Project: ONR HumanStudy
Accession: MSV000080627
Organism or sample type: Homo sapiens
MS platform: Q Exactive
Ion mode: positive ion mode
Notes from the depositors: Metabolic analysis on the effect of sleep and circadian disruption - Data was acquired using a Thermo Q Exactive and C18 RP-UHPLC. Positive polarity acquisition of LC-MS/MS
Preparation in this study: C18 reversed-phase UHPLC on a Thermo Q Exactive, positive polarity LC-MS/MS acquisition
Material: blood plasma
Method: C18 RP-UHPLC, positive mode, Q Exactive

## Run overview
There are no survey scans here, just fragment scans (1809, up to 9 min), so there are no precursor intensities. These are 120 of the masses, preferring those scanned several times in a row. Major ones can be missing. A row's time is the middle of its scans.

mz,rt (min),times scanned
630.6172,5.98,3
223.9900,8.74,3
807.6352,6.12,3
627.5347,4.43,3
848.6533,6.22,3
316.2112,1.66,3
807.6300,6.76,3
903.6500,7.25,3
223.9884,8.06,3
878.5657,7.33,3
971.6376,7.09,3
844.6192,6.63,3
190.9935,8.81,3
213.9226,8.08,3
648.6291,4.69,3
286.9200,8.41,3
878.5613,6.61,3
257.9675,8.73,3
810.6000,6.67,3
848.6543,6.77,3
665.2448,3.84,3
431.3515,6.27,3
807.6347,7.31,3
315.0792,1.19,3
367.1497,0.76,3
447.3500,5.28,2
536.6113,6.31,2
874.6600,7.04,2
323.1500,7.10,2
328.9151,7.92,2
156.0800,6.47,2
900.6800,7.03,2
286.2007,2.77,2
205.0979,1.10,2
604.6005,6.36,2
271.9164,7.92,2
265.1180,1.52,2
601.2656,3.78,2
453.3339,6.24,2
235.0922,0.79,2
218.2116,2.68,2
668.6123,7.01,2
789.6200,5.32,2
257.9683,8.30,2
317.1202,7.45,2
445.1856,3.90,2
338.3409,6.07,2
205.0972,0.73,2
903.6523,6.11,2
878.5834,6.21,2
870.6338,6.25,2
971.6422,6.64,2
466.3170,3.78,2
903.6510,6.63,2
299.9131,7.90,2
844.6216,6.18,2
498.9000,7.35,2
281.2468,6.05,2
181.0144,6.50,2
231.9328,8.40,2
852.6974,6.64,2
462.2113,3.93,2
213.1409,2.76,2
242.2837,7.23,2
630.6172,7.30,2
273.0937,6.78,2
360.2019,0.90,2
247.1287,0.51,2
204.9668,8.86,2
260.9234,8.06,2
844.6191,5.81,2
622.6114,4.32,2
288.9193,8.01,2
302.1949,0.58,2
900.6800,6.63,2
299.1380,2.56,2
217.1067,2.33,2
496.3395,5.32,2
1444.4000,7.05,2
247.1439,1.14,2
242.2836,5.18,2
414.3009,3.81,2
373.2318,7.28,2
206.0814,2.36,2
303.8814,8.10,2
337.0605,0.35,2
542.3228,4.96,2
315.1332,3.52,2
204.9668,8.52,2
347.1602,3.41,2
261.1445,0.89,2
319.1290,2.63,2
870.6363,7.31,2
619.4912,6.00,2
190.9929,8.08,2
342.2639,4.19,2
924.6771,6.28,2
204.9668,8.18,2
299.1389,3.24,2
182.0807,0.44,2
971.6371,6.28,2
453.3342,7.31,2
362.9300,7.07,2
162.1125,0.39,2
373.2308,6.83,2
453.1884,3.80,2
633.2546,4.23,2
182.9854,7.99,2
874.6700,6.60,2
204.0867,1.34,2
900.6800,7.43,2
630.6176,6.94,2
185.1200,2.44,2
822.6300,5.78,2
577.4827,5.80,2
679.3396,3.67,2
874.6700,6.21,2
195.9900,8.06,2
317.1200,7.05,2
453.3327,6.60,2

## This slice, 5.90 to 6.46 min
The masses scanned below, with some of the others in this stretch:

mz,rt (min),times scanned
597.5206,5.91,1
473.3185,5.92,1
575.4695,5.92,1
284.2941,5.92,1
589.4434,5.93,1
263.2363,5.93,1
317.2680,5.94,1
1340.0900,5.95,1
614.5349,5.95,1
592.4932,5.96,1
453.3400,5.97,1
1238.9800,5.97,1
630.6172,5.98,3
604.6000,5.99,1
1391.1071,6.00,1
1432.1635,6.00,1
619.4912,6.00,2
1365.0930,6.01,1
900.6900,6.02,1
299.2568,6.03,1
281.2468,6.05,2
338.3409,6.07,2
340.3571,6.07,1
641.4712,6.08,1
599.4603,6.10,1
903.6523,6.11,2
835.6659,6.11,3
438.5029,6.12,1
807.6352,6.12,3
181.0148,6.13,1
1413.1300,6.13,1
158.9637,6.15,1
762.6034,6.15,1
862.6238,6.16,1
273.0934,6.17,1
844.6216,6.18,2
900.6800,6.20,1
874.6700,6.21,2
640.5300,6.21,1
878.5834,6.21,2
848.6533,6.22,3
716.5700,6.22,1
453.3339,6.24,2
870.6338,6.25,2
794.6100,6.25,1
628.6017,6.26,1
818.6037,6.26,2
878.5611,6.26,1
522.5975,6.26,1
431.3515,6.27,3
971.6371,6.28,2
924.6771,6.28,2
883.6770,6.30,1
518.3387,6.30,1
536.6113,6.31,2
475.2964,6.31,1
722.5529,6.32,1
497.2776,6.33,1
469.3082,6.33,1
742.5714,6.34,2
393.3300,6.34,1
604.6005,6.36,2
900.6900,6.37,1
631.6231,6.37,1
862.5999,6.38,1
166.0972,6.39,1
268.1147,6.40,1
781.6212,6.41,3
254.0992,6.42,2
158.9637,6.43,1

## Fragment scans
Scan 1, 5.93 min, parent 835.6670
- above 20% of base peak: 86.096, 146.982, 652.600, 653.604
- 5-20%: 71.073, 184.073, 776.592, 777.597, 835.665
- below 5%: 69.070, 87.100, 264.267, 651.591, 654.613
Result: Fragments: 776.592 C44H84NNaO6P+, 146.982 C2H5NaO4P+, 86.096 C5H12N+. The ion is C47H93N2NaO6P+. (p = 0.99)

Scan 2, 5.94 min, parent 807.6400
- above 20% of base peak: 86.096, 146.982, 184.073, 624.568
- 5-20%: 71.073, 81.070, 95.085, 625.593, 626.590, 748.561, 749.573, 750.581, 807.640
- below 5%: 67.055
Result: Assigned ions: 748.561 C42H80NNaO6P+, 626.590 C42H76NO2+, 146.982 C2H5NaO4P+, 95.085 C7H11+, 86.096 C5H12N+, 81.070 C6H9+. Tentatively the lipid SM 40:2;O2 (C45H89N2O6P, [M+Na]+). (p = 0.61)

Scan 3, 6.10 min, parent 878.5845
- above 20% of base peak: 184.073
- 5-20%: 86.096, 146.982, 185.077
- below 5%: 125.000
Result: Tentative composition C47H86NNaO10P+. This ion alone may not settle the call. (p = 0.75)

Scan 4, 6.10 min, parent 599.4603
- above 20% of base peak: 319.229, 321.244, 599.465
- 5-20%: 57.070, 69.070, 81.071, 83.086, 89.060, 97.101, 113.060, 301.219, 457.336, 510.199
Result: Fragments with one fitting formula: 113.060 C6H9O2+, 89.060 C4H9O2+, 83.086 C6H11+, 81.071 C6H9+, 57.070 C4H9+. No confident formula. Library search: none.

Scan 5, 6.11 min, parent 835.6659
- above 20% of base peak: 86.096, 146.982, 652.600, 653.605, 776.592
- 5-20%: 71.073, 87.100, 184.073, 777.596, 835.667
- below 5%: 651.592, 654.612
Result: Neutral losses: C3H9N to 776.592. Fragments: 776.592 C44H84NNaO6P+, 146.982 C2H5NaO4P+, 86.096 C5H12N+. Probably SM 42:2;O2, C47H93N2O6P, as [M+Na]+. (p = 0.88)

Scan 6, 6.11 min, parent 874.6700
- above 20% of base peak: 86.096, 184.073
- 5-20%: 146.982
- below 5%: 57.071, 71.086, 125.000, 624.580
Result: Likely formula C52H92NO7P ([M+H]+, ion C52H93NO7P+). This scan alone may not settle the call. (p = 0.87)

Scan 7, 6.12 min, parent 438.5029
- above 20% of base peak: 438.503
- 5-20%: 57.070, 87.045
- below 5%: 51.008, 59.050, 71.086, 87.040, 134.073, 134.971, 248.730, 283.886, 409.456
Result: Assigned product ions: 71.086 C5H11+, 57.070 C4H9+. Tentative composition C30H64N+.

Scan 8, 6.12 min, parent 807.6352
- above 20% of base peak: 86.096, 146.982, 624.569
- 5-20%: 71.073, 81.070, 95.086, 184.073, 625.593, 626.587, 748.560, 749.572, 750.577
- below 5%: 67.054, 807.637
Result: Neutral losses: C3H9N to 748.560. Fragments with one fitting formula: 95.086 C7H11+, 86.096 C5H12N+, 81.070 C6H9+. No confident formula. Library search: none. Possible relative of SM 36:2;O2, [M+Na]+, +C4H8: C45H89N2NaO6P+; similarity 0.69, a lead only.

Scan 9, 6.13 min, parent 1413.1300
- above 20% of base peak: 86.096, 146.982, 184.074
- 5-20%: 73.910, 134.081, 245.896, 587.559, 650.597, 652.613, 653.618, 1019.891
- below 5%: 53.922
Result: Fragments with one fitting formula: 134.081 C5H12NO3+, 86.096 C5H12N+. No confident formula. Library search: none.

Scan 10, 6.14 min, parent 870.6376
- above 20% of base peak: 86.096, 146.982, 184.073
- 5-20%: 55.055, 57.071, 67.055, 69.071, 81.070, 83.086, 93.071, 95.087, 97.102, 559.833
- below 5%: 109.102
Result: Fragments with one fitting formula: 95.087 C7H11+, 86.096 C5H12N+, 83.086 C6H11+, 69.071 C5H9+, 67.055 C5H7+. No confident formula. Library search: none.

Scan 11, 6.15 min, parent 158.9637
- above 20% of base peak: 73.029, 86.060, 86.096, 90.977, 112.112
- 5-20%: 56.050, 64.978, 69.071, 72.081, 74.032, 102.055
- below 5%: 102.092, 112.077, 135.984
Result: Reads as salt cluster ion. This scan alone may not settle the call. (p = 0.56)

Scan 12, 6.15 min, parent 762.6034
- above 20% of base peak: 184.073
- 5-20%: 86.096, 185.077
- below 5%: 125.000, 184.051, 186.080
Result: Assigned product ions: 184.073 C5H15NO4P+, 125.000 C2H6O4P+, 86.096 C5H12N+. PC 34:0, C42H84NO8P, [M+H]+; phosphatidylcholine by its class-specific fragments. Sum composition; the individual chains are not resolved.

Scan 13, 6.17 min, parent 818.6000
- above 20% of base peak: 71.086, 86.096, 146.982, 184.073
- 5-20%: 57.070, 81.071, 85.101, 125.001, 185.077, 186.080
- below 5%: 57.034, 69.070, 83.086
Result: Fragments with one fitting formula: 86.096 C5H12N+, 85.101 C6H13+, 81.071 C6H9+, 71.086 C5H11+, 57.070 C4H9+. No confident formula. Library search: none.

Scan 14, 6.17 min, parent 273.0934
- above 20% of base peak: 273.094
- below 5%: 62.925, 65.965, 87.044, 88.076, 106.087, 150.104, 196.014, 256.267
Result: Tentative composition C10H18NaO7+. This ion alone may not settle the call.

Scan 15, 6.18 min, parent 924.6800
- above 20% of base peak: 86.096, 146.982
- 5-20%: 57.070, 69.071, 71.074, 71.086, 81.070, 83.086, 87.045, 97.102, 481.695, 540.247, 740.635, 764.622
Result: Fragments with one fitting formula: 97.102 C7H13+, 86.096 C5H12N+, 83.086 C6H11+, 71.086 C5H11+, 69.071 C5H9+. No confident formula. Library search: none.

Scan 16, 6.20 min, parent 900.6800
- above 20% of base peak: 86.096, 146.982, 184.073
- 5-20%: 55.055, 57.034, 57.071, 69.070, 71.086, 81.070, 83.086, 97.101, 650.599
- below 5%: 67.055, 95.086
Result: The ion is C52H96NNaO7P+. This ion alone may not settle the call. (p = 0.92)

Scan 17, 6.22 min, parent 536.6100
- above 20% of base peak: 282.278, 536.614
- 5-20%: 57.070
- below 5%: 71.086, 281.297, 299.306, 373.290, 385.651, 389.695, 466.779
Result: Fragments with one fitting formula: 71.086 C5H11+, 57.070 C4H9+. No confident formula. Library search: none.

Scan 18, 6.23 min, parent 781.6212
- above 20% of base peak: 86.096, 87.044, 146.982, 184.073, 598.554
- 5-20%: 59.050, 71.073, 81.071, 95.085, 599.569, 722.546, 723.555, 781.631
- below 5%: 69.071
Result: Neutral losses: C3H9N to 722.546. Fragment formulas: 722.546 C40H78NNaO6P+, 146.982 C2H5NaO4P+, 87.044 C4H7O2+, 86.096 C5H12N+. Likely formula C43H87N2O6P ([M+Na]+, ion C43H87N2NaO6P+). (p = 0.72)

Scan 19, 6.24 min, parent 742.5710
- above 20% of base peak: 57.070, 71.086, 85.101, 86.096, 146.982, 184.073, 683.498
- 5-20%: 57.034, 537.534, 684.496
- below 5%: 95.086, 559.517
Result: Neutral losses: C3H9N to 683.498. Assigned ions: 146.982 C2H5NaO4P+, 86.096 C5H12N+. Tentative composition C40H82NNaO7P+. (p = 0.53)

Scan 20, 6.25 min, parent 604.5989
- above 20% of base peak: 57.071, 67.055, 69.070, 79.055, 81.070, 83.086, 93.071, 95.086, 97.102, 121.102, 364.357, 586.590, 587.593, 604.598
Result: Neutral losses: H2O to 586.590. Candidate ion formulas, none certain: C40H78NO2+, score 0.78. Assuming C40H78NO2+: assigned product ions: 586.590 C40H76NO+, 364.357 C24H46NO+. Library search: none.

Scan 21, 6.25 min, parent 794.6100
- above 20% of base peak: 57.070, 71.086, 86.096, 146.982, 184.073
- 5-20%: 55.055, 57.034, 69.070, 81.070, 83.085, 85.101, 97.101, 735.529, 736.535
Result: Likely formula C46H84NO7P ([M+H]+, ion C46H85NO7P+). This scan alone may not settle the call. (p = 0.78)

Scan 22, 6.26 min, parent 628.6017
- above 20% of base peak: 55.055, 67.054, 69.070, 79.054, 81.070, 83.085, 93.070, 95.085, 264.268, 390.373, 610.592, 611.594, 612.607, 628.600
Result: Assigned product ions: 610.592 C42H76NO+, 95.085 C7H11+, 81.070 C6H9+. Lipid: Cer 42:3;O2 (C42H79NO3, [M+H-H2O]+). Only the total of carbons and double bonds is known.

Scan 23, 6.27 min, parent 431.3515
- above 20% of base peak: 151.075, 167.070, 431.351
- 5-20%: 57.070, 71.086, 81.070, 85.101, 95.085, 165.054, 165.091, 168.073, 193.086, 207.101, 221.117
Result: Fragments: 167.070 C9H11O3+, 151.075 C9H11O2+, 57.070 C4H9+. The ion is C28H47O3+. (p = 0.99)

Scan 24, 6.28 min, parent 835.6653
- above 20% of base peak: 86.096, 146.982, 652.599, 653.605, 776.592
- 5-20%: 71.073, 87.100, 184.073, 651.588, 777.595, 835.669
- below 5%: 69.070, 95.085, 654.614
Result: Neutral losses: C3H9N to 776.592. Assigned ions: 776.592 C44H84NNaO6P+, 146.982 C2H5NaO4P+, 86.096 C5H12N+. Probably SM 42:2;O2, C47H93N2O6P, as [M+Na]+. (p = 0.89)

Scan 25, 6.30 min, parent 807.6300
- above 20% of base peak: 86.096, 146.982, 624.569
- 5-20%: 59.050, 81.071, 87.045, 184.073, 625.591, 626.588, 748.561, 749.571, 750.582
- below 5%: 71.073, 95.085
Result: Assigned product ions: 748.561 C42H80NNaO6P+, 146.982 C2H5NaO4P+, 87.045 C4H7O2+, 86.096 C5H12N+, 81.071 C6H9+, 59.050 C3H7O+. Tentatively the lipid SM 40:2;O2 (C45H89N2O6P, [M+Na]+). (p = 0.61)

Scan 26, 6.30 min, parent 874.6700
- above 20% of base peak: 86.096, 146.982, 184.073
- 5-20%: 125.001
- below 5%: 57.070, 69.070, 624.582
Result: Likely formula C52H92NO7P ([M+H]+, ion C52H93NO7P+). This scan alone may not settle the call. (p = 0.82)

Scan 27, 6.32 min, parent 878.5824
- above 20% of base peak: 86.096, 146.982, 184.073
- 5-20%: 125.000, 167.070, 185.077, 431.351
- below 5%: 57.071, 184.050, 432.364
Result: Tentative composition C47H86NNaO10P+. This ion alone may not settle the call. (p = 0.57)

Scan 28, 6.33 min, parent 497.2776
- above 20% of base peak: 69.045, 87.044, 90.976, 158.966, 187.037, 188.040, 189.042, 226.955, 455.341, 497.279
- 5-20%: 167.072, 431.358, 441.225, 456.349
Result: The ion is C28H43NaO4P+. This ion alone may not settle the call.

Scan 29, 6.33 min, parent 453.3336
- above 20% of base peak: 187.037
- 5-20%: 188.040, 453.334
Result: Tentative composition C28H46NaO3+. (p = 0.58).
Structure candidates for C28H46O3 [M+Na]+, most likely first: Cc1c(O)cc2c(c1C=O)OC(C)(CCCC(C)CCCC(C)CCCC(C)C)CC2 0.11; Cc1cc(O)c(C=O)c2c1OC(C)(CCCC(C)CCCC(C)CCCC(C)C)CC2 0.10; CC(=O)c1c(O)ccc2c1OC(C)(CCCC(C)CCCC(C)CCCC(C)C)CC2 0.06; CC(=O)c1cc2c(cc1O)OC(C)(CCCC(C)CCCC(C)CCCC(C)C)CC2 0.04; not listed 0.69

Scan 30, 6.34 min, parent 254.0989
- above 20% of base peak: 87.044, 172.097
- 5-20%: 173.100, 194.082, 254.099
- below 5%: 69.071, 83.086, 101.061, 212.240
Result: Tentatively 2-[acetyl(2-acetyloxyethyl)amino]ethyl acetate, CC(=O)OCCN(CCOC(C)=O)C(C)=O (C10H17NO5, [M+Na]+). (p = 0.65).
Structure candidates for C10H17NO5 [M+Na]+, most likely first: 2-[acetyl(2-acetyloxyethyl)amino]ethyl acetate, CC(=O)OCCN(CCOC(C)=O)C(C)=O 0.65; not listed 0.35

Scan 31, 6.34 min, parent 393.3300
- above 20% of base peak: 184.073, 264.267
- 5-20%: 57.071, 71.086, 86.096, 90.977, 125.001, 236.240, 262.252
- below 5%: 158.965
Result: Fragments with one fitting formula: 86.096 C5H12N+, 71.086 C5H11+, 57.071 C4H9+. No confident formula. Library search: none.

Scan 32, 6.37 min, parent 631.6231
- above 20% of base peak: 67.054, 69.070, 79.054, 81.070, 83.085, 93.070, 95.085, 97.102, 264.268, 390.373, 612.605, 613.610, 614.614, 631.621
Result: Neutral losses: H2O to 613.610. The ion is C42H80NO2+. The selected precursor is its M+1 isotope peak. (p = 0.98)

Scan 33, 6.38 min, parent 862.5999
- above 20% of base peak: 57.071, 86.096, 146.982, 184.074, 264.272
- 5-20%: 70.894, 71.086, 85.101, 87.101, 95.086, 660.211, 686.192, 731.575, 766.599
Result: Fragments with one fitting formula: 95.086 C7H11+, 86.096 C5H12N+, 85.101 C6H13+, 71.086 C5H11+, 57.071 C4H9+. No confident formula. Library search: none.

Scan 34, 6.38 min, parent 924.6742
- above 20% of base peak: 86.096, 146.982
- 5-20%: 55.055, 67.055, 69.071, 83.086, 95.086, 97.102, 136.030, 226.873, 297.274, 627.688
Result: Fragments with one fitting formula: 97.102 C7H13+, 95.086 C7H11+, 86.096 C5H12N+, 83.086 C6H11+, 67.055 C5H7+. No confident formula. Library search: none.

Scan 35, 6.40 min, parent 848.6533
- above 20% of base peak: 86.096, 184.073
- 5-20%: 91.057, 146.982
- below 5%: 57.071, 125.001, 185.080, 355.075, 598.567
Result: Likely formula C50H90NO7P ([M+H]+, ion C50H91NO7P+). This scan alone may not settle the call. (p = 0.73)

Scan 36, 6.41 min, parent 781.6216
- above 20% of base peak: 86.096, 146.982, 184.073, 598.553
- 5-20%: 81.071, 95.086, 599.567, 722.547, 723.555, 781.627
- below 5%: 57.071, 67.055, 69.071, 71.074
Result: Neutral losses: C3H9N to 722.547. Likely formula C43H87N2O6P ([M+Na]+, ion C43H87N2NaO6P+). (p = 0.74)

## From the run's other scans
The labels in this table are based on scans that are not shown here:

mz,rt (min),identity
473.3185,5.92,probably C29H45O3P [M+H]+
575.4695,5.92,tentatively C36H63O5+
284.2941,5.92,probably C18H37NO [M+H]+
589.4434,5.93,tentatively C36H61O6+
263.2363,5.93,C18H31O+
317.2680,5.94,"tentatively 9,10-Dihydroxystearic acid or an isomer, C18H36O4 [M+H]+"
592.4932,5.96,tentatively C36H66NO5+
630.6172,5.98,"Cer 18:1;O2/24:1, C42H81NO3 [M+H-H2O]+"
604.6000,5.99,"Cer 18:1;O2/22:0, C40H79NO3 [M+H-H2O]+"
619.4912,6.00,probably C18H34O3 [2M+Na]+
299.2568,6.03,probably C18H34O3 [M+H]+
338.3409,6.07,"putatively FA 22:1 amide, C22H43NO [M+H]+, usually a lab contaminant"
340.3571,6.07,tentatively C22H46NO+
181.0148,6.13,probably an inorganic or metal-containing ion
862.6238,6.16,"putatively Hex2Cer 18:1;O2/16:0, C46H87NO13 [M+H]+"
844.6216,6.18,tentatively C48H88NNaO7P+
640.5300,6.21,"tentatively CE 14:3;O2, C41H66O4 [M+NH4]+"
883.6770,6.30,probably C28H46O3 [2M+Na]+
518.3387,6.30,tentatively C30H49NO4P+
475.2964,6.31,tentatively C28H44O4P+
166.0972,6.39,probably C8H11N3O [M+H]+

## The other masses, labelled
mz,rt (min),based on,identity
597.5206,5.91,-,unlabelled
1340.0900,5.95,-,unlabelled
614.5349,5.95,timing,probably [2M+NH4]+ of the molecule that gives 299.2568 (C18H34O3)
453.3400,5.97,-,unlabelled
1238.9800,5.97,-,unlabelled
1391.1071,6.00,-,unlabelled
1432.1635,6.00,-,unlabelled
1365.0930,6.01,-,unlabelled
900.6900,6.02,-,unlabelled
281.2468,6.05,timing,probably [M+H-H2O]+ of the molecule that gives 299.2568 (C18H34O3)
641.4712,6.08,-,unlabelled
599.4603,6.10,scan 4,unlabelled
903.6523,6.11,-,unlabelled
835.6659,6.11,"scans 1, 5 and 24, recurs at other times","likely SM 42:2;O2, C47H93N2O6P [M+Na]+ (perhaps background, or a peak's tail)"
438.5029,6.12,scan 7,tentatively C30H64N+
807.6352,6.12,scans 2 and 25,"tentatively SM 40:2;O2, C45H89N2O6P [M+Na]+"
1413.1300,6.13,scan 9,unlabelled
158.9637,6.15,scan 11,probably a salt cluster ion
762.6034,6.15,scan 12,"PC 34:0, C42H84NO8P [M+H]+"
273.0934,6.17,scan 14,tentatively C10H18NaO7+
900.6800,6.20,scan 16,probably C52H96NNaO7P+
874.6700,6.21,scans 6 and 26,probably C52H92NO7P [M+H]+
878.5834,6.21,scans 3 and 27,tentatively C47H86NNaO10P+
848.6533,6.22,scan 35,probably C50H90NO7P [M+H]+
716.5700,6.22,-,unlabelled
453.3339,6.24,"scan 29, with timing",probably [M+Na]+ of the molecule that gives 883.6770 (C28H46O3)
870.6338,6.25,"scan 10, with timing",probably [M+Na]+ of the molecule that gives 848.6533 (C50H90NO7P)
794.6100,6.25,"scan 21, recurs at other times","probably C46H84NO7P [M+H]+ (perhaps background, or a peak's tail)"
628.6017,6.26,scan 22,"Cer 42:3;O2, C42H79NO3 [M+H-H2O]+"
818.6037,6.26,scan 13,unlabelled
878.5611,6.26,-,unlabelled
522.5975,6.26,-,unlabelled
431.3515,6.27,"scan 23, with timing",probably [M+H]+ of the molecule that gives 883.6770 (C28H46O3)
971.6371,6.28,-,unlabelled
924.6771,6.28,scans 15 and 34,unlabelled
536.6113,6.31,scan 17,unlabelled
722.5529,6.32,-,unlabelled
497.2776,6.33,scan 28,probably C28H43NaO4P+
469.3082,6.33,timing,probably [M+K]+ of the molecule that gives 883.6770 (C28H46O3)
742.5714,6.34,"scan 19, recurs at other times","tentatively C40H82NNaO7P+ (perhaps background, or a peak's tail)"
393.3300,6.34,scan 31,unlabelled
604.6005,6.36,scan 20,unlabelled
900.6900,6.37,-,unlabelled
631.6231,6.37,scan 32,perhaps an isotope peak of C42H80NO2+
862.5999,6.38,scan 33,unlabelled
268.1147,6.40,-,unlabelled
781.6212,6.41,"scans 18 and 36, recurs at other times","probably C43H87N2O6P [M+Na]+ (perhaps background, or a peak's tail)"
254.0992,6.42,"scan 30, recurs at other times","tentatively 2-[acetyl(2-acetyloxyethyl)amino]ethyl acetate, C10H17NO5 [M+Na]+, usually a lab contaminant (perhaps background, or a peak's tail)"
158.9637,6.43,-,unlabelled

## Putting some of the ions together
- At 6.03 min, 3 masses probably come from one molecule, C18H34O3: 299.2568 [M+H]+, 281.2468 [M+H-H2O]+ and 614.5349 [2M+NH4]+.
- At 6.22 min, 2 masses probably come from one molecule, C50H90NO7P: 848.6533 [M+H]+ and 870.6338 [M+Na]+.
- At 6.30 min, 4 masses probably come from one molecule, C28H46O3: 883.6770 [2M+Na]+, 431.3515 [M+H]+, 453.3339 [M+Na]+ and 469.3082 [M+K]+.